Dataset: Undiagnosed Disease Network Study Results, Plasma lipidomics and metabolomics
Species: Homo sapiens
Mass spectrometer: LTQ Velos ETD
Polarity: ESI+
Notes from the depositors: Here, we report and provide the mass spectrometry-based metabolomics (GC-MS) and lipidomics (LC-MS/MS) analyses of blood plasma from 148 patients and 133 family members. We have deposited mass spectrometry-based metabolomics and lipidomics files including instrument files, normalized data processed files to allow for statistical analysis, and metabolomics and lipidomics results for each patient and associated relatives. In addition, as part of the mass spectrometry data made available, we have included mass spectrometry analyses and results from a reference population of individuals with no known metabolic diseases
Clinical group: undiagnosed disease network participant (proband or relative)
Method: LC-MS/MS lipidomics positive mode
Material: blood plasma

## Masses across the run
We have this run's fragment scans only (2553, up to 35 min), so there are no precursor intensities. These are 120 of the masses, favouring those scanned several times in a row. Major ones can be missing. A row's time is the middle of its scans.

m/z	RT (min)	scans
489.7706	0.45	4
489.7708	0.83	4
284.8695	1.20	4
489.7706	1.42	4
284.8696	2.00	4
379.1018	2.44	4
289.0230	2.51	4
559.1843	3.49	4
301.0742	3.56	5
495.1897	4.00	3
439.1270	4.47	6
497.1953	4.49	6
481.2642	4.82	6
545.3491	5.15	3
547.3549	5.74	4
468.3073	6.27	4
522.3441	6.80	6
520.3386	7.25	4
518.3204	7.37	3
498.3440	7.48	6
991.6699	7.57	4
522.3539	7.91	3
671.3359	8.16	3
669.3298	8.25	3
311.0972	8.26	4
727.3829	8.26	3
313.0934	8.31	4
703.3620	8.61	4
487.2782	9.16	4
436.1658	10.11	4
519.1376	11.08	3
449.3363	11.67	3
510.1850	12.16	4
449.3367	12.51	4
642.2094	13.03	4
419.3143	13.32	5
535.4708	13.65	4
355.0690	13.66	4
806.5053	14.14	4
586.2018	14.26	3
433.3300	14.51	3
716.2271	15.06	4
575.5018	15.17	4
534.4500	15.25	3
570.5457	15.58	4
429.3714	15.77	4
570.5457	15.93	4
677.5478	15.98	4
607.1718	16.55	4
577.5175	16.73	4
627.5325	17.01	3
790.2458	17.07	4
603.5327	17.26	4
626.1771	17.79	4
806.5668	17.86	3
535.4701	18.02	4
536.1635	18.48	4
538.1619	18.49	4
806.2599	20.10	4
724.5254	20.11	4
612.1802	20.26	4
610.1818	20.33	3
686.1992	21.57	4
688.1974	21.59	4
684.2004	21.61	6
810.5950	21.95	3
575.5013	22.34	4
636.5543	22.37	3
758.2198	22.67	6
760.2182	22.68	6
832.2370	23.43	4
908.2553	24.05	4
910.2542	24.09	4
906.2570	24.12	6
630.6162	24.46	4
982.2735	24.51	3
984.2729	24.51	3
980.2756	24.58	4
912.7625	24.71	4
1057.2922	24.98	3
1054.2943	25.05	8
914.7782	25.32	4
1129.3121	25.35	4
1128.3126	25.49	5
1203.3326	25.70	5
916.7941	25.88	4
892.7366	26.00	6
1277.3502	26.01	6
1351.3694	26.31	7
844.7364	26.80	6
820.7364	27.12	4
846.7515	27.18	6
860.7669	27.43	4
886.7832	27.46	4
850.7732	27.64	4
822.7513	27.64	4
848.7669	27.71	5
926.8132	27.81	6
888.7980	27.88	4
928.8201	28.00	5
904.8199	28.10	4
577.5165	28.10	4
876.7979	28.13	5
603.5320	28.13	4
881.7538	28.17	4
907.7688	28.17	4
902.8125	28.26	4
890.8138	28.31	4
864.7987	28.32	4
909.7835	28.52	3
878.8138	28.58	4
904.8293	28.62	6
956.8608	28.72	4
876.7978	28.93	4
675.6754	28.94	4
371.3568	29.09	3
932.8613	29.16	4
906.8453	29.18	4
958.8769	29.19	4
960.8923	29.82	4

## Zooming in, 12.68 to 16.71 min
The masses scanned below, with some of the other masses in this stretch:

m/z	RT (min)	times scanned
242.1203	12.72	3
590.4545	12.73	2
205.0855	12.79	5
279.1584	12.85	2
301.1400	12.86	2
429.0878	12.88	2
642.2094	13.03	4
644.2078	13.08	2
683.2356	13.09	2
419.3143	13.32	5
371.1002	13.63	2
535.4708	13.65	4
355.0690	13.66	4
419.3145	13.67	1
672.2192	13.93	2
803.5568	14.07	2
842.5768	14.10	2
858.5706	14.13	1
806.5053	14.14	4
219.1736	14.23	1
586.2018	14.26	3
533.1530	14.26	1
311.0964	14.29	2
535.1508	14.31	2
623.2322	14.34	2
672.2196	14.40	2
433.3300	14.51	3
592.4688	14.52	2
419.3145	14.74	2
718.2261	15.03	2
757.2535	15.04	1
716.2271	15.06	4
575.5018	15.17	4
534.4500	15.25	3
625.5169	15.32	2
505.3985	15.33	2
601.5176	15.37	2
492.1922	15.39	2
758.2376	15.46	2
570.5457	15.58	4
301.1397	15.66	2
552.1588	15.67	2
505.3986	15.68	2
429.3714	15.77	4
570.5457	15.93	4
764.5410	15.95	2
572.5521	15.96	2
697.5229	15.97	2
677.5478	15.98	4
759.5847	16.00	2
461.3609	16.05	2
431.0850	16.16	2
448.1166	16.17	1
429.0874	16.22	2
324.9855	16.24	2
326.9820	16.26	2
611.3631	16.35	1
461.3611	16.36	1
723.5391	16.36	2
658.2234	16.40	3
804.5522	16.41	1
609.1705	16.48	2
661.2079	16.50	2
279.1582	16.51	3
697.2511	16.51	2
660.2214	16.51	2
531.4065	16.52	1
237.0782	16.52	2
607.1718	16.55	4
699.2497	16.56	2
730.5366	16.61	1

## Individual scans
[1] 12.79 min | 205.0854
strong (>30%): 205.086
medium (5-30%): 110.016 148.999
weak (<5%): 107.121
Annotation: Best ion formula, uncertain: C12H13O3+.

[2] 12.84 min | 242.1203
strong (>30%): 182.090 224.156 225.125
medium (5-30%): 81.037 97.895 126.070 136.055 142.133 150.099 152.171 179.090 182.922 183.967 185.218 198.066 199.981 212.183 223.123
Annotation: Best ion formula, uncertain: C12H20NO2S+. This scan alone may not settle the call. Some main peaks are unassigned, so the spectrum may be mixed.

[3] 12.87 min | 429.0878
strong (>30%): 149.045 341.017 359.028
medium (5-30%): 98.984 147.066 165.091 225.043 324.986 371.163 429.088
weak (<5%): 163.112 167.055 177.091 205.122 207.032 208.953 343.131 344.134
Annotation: Likely siloxane background ion. Confidence 0.95.

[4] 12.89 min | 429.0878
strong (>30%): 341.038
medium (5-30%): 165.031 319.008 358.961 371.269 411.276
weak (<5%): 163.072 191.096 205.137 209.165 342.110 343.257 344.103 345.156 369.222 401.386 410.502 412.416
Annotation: Likely siloxane background ion. This scan alone may not settle the call. Confidence 0.93.

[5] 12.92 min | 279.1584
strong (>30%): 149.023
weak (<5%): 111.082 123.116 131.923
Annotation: Ion C16H23O4+, likely [M+H]+ of C16H22O4; structure open. Confidence 0.86. Class: Benzene and substituted derivatives.
Ranked candidates for C16H22O4 [M+H]+: Dibutyl phthalate, CCCCOC(=O)c1ccccc1C(=O)OCCCC, p=0.32 | Diisobutyl phthalate, CC(C)COC(=O)c1ccccc1C(=O)OCC(C)C, p=0.07 | Octyl hydrogen phthalate, CCCCCCCCOC(=O)c1ccccc1C(=O)O, p=0.06 | other, p=0.55

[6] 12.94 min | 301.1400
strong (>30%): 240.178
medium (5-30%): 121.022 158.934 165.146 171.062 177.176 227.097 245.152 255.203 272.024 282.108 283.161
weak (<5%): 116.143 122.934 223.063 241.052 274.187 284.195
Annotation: The ion is C16H22NaO4+. This ion alone may not settle the call.

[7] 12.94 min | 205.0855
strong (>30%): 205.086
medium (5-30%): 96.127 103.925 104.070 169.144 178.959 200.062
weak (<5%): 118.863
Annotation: Best ion formula, uncertain: C12H13O3+. This scan alone may not settle the call.

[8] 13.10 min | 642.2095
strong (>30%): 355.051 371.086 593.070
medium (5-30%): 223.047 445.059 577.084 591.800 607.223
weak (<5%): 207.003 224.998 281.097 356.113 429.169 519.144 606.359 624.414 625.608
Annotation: Likely siloxane background ion. This scan alone may not settle the call. Confidence 0.93.

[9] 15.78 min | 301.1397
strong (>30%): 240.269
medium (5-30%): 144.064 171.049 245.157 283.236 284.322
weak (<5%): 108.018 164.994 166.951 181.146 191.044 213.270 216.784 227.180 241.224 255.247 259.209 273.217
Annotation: Best ion formula, uncertain: C16H22NaO4+. This scan alone may not settle the call.

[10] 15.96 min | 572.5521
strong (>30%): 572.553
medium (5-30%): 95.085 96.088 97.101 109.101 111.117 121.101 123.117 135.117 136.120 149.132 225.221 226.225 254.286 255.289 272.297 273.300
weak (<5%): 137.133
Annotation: Fragments with one fitting formula: 135.117 C10H15+, 123.117 C9H15+, 121.101 C9H13+, 109.101 C8H13+, 95.085 C7H11+.

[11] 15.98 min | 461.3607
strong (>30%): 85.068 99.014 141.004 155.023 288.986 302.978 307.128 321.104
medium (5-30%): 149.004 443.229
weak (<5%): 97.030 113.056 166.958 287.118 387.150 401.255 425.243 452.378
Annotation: Best ion formula, uncertain: C29H49O4+. This scan alone may not settle the call. Some main peaks are unassigned, so the spectrum may be mixed.

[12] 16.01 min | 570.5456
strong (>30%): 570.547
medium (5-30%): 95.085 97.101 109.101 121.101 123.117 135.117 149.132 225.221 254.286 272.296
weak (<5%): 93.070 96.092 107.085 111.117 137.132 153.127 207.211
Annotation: Fragments with one fitting formula: 135.117 C10H15+, 123.117 C9H15+, 121.101 C9H13+, 109.101 C8H13+, 95.085 C7H11+.

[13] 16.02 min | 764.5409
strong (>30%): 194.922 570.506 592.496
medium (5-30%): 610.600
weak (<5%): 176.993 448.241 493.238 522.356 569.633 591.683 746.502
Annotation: Best ion formula, uncertain: C40H79NO10P+. This scan alone may not settle the call.

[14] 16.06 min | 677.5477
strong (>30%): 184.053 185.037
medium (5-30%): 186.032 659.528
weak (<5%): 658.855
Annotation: Best ion formula, uncertain: C37H76N2O6P+. The selected precursor is its M+2 isotope peak.

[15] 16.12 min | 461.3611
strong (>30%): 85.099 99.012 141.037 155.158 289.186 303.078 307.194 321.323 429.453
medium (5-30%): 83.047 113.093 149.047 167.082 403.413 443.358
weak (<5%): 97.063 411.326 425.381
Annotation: Best ion formula, uncertain: C29H49O4+. This scan alone may not settle the call. Some main peaks are unassigned, so the spectrum may be mixed.

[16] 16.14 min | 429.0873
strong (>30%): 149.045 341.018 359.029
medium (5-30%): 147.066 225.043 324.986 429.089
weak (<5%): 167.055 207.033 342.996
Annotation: Likely siloxane background ion. Confidence 0.95.

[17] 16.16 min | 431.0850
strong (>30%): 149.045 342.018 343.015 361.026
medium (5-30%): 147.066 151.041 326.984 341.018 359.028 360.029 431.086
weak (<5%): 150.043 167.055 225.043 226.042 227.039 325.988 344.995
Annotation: Likely metal adduct ion. Confidence 0.54.

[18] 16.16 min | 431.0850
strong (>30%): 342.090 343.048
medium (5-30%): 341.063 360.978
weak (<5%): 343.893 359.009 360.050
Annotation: Likely inorganic or metal-containing ion. This scan alone may not settle the call. Confidence 0.78.

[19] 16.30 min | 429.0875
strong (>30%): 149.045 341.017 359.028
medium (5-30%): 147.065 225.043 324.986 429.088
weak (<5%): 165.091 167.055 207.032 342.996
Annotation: Likely siloxane background ion. Confidence 0.95.

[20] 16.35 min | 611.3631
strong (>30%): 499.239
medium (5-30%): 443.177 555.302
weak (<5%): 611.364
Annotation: Assigned ions: 555.302 C36H44O3P+, 499.239 C32H36O3P+. Best ion formula, uncertain: C40H52O3P+. Confidence 0.66. Class: Benzene and substituted derivatives.
Ranked candidates for C40H51O3P [M+H]+: CC(C)(C)c1ccc(OP(Oc2ccc(-c3ccccc3)cc2)Oc2ccc(C(C)(C)C)cc2C(C)(C)C)c(C(C)(C)C)c1 (in silico), p=0.10 | other, p=0.90

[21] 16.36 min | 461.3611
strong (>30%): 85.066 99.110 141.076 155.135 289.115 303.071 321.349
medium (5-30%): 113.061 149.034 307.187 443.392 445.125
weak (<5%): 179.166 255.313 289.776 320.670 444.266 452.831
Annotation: Best ion formula, uncertain: C29H49O4+. This scan alone may not settle the call. Some main peaks are unassigned, so the spectrum may be mixed.

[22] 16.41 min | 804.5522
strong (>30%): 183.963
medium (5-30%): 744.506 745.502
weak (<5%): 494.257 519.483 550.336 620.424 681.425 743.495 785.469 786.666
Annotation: A weak lead: PC 38:7, C46H78NO8P, [M+H]+. This scan alone may not settle the call. Confidence 0.67.

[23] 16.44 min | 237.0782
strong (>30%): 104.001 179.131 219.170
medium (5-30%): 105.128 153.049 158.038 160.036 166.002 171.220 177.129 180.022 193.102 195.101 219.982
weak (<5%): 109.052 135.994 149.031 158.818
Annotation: Best ion formula, uncertain: C12H14ClN2O+. This scan alone may not settle the call. Some main peaks are unassigned, so the spectrum may be mixed.

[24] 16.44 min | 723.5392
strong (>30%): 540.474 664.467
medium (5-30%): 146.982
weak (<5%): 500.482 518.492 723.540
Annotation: Fragment formulas: 664.467 C36H68NNaO6P+, 540.474 C34H63NNaO2+, 146.982 C2H5NaO4P+. A weak lead: SM 34:2;O2, C39H77N2O6P, [M+Na]+. Confidence 0.55.

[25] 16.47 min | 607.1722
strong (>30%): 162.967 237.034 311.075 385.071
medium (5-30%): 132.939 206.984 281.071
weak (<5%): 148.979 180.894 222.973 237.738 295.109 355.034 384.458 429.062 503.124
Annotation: Formula candidates: C20H36N2O17P+, score 0.09.

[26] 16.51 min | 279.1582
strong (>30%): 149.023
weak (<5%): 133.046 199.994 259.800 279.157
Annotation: Ion C16H23O4+, likely [M+H]+ of C16H22O4; structure open. Confidence 0.77. Class: Benzene and substituted derivatives.
Ranked candidates for C16H22O4 [M+H]+: Dibutyl phthalate, CCCCOC(=O)c1ccccc1C(=O)OCCCC, p=0.27 | Diisobutyl phthalate, CC(C)COC(=O)c1ccccc1C(=O)OCC(C)C, p=0.06 | Octyl hydrogen phthalate, CCCCCCCCOC(=O)c1ccccc1C(=O)O, p=0.05 | other, p=0.62

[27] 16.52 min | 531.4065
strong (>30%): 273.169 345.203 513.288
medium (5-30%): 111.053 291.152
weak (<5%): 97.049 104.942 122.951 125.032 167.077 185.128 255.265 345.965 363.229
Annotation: Best ion formula, uncertain: C30H59O5S+. This scan alone may not settle the call. Some main peaks are unassigned, so the spectrum may be mixed.

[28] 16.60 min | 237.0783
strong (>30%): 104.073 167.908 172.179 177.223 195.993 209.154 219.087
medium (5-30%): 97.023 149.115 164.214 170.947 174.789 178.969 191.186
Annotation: Best ion formula, uncertain: C12H14ClN2O+. This scan alone may not settle the call. Some main peaks are unassigned, so the spectrum may be mixed.

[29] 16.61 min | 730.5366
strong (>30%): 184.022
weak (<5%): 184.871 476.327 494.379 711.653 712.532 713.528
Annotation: Best ion formula, uncertain: C40H77NO8P+.

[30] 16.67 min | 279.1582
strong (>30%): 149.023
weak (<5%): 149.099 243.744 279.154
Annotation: Ion C16H23O4+, likely [M+H]+ of C16H22O4; structure open. Confidence 0.77. Class: Benzene and substituted derivatives.
Ranked candidates for C16H22O4 [M+H]+: Dibutyl phthalate, CCCCOC(=O)c1ccccc1C(=O)OCCCC, p=0.27 | Diisobutyl phthalate, CC(C)COC(=O)c1ccccc1C(=O)OCC(C)C, p=0.05 | Octyl hydrogen phthalate, CCCCCCCCOC(=O)c1ccccc1C(=O)O, p=0.05 | other, p=0.63

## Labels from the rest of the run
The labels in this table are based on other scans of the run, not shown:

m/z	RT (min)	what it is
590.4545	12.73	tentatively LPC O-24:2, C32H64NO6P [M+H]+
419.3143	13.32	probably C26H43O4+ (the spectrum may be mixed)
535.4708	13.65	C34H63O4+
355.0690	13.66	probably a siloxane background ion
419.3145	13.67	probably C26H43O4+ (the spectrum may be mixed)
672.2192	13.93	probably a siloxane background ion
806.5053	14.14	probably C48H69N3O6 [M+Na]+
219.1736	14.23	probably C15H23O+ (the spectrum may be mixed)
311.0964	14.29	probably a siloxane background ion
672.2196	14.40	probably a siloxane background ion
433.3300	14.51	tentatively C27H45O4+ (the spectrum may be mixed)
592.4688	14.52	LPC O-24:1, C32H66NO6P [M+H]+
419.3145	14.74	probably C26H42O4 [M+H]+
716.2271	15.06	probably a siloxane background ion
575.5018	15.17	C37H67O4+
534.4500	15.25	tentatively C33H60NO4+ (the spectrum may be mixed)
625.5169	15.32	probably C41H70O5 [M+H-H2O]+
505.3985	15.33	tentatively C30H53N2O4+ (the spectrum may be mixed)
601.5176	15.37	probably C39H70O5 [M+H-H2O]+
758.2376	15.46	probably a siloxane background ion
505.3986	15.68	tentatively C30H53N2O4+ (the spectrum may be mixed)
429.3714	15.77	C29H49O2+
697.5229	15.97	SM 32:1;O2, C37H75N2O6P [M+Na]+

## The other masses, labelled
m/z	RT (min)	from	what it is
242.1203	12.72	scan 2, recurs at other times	tentatively C12H20NO2S+ (the spectrum may be mixed) (perhaps background, or a peak's tail)
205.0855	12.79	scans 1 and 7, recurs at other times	tentatively C12H13O3+ (perhaps background, or a peak's tail)
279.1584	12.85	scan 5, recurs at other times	probably C16H22O4 [M+H]+ (perhaps background, or a peak's tail)
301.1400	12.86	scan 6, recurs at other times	probably C16H22NaO4+ (perhaps background, or a peak's tail)
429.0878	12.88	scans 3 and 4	probably a siloxane background ion
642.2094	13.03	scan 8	probably a siloxane background ion
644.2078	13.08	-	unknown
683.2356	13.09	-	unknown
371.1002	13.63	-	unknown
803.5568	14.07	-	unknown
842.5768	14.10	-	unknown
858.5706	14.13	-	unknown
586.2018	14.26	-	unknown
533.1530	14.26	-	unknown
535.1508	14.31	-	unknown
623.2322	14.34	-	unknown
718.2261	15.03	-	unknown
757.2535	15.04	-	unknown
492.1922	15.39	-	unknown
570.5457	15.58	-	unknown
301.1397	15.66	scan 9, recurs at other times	tentatively C16H22NaO4+ (perhaps background, or a peak's tail)
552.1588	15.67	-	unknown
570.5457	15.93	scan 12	unknown
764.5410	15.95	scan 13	tentatively C40H79NO10P+
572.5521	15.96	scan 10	unknown
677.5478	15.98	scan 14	perhaps an isotope peak of C37H76N2O6P+
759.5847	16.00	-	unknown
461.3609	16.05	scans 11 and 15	tentatively C29H49O4+ (the spectrum may be mixed)
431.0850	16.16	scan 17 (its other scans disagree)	probably a metal adduct ion
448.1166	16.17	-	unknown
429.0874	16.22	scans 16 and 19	probably a siloxane background ion
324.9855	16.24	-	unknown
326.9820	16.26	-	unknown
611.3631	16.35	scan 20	tentatively C40H52O3P+
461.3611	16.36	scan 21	tentatively C29H49O4+ (the spectrum may be mixed)
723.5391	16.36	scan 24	tentatively SM 34:2;O2, C39H77N2O6P [M+Na]+
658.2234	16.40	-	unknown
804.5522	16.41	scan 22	tentatively PC 38:7, C46H78NO8P [M+H]+
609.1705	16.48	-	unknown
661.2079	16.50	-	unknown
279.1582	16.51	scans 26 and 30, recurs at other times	probably C16H22O4 [M+H]+ (perhaps background, or a peak's tail)
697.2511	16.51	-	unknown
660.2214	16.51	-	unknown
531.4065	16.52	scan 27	tentatively C30H59O5S+ (the spectrum may be mixed)
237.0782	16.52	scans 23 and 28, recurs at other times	tentatively C12H14ClN2O+ (the spectrum may be mixed) (perhaps background, or a peak's tail)
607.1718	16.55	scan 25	unknown
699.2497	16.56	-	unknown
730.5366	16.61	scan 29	tentatively C40H77NO8P+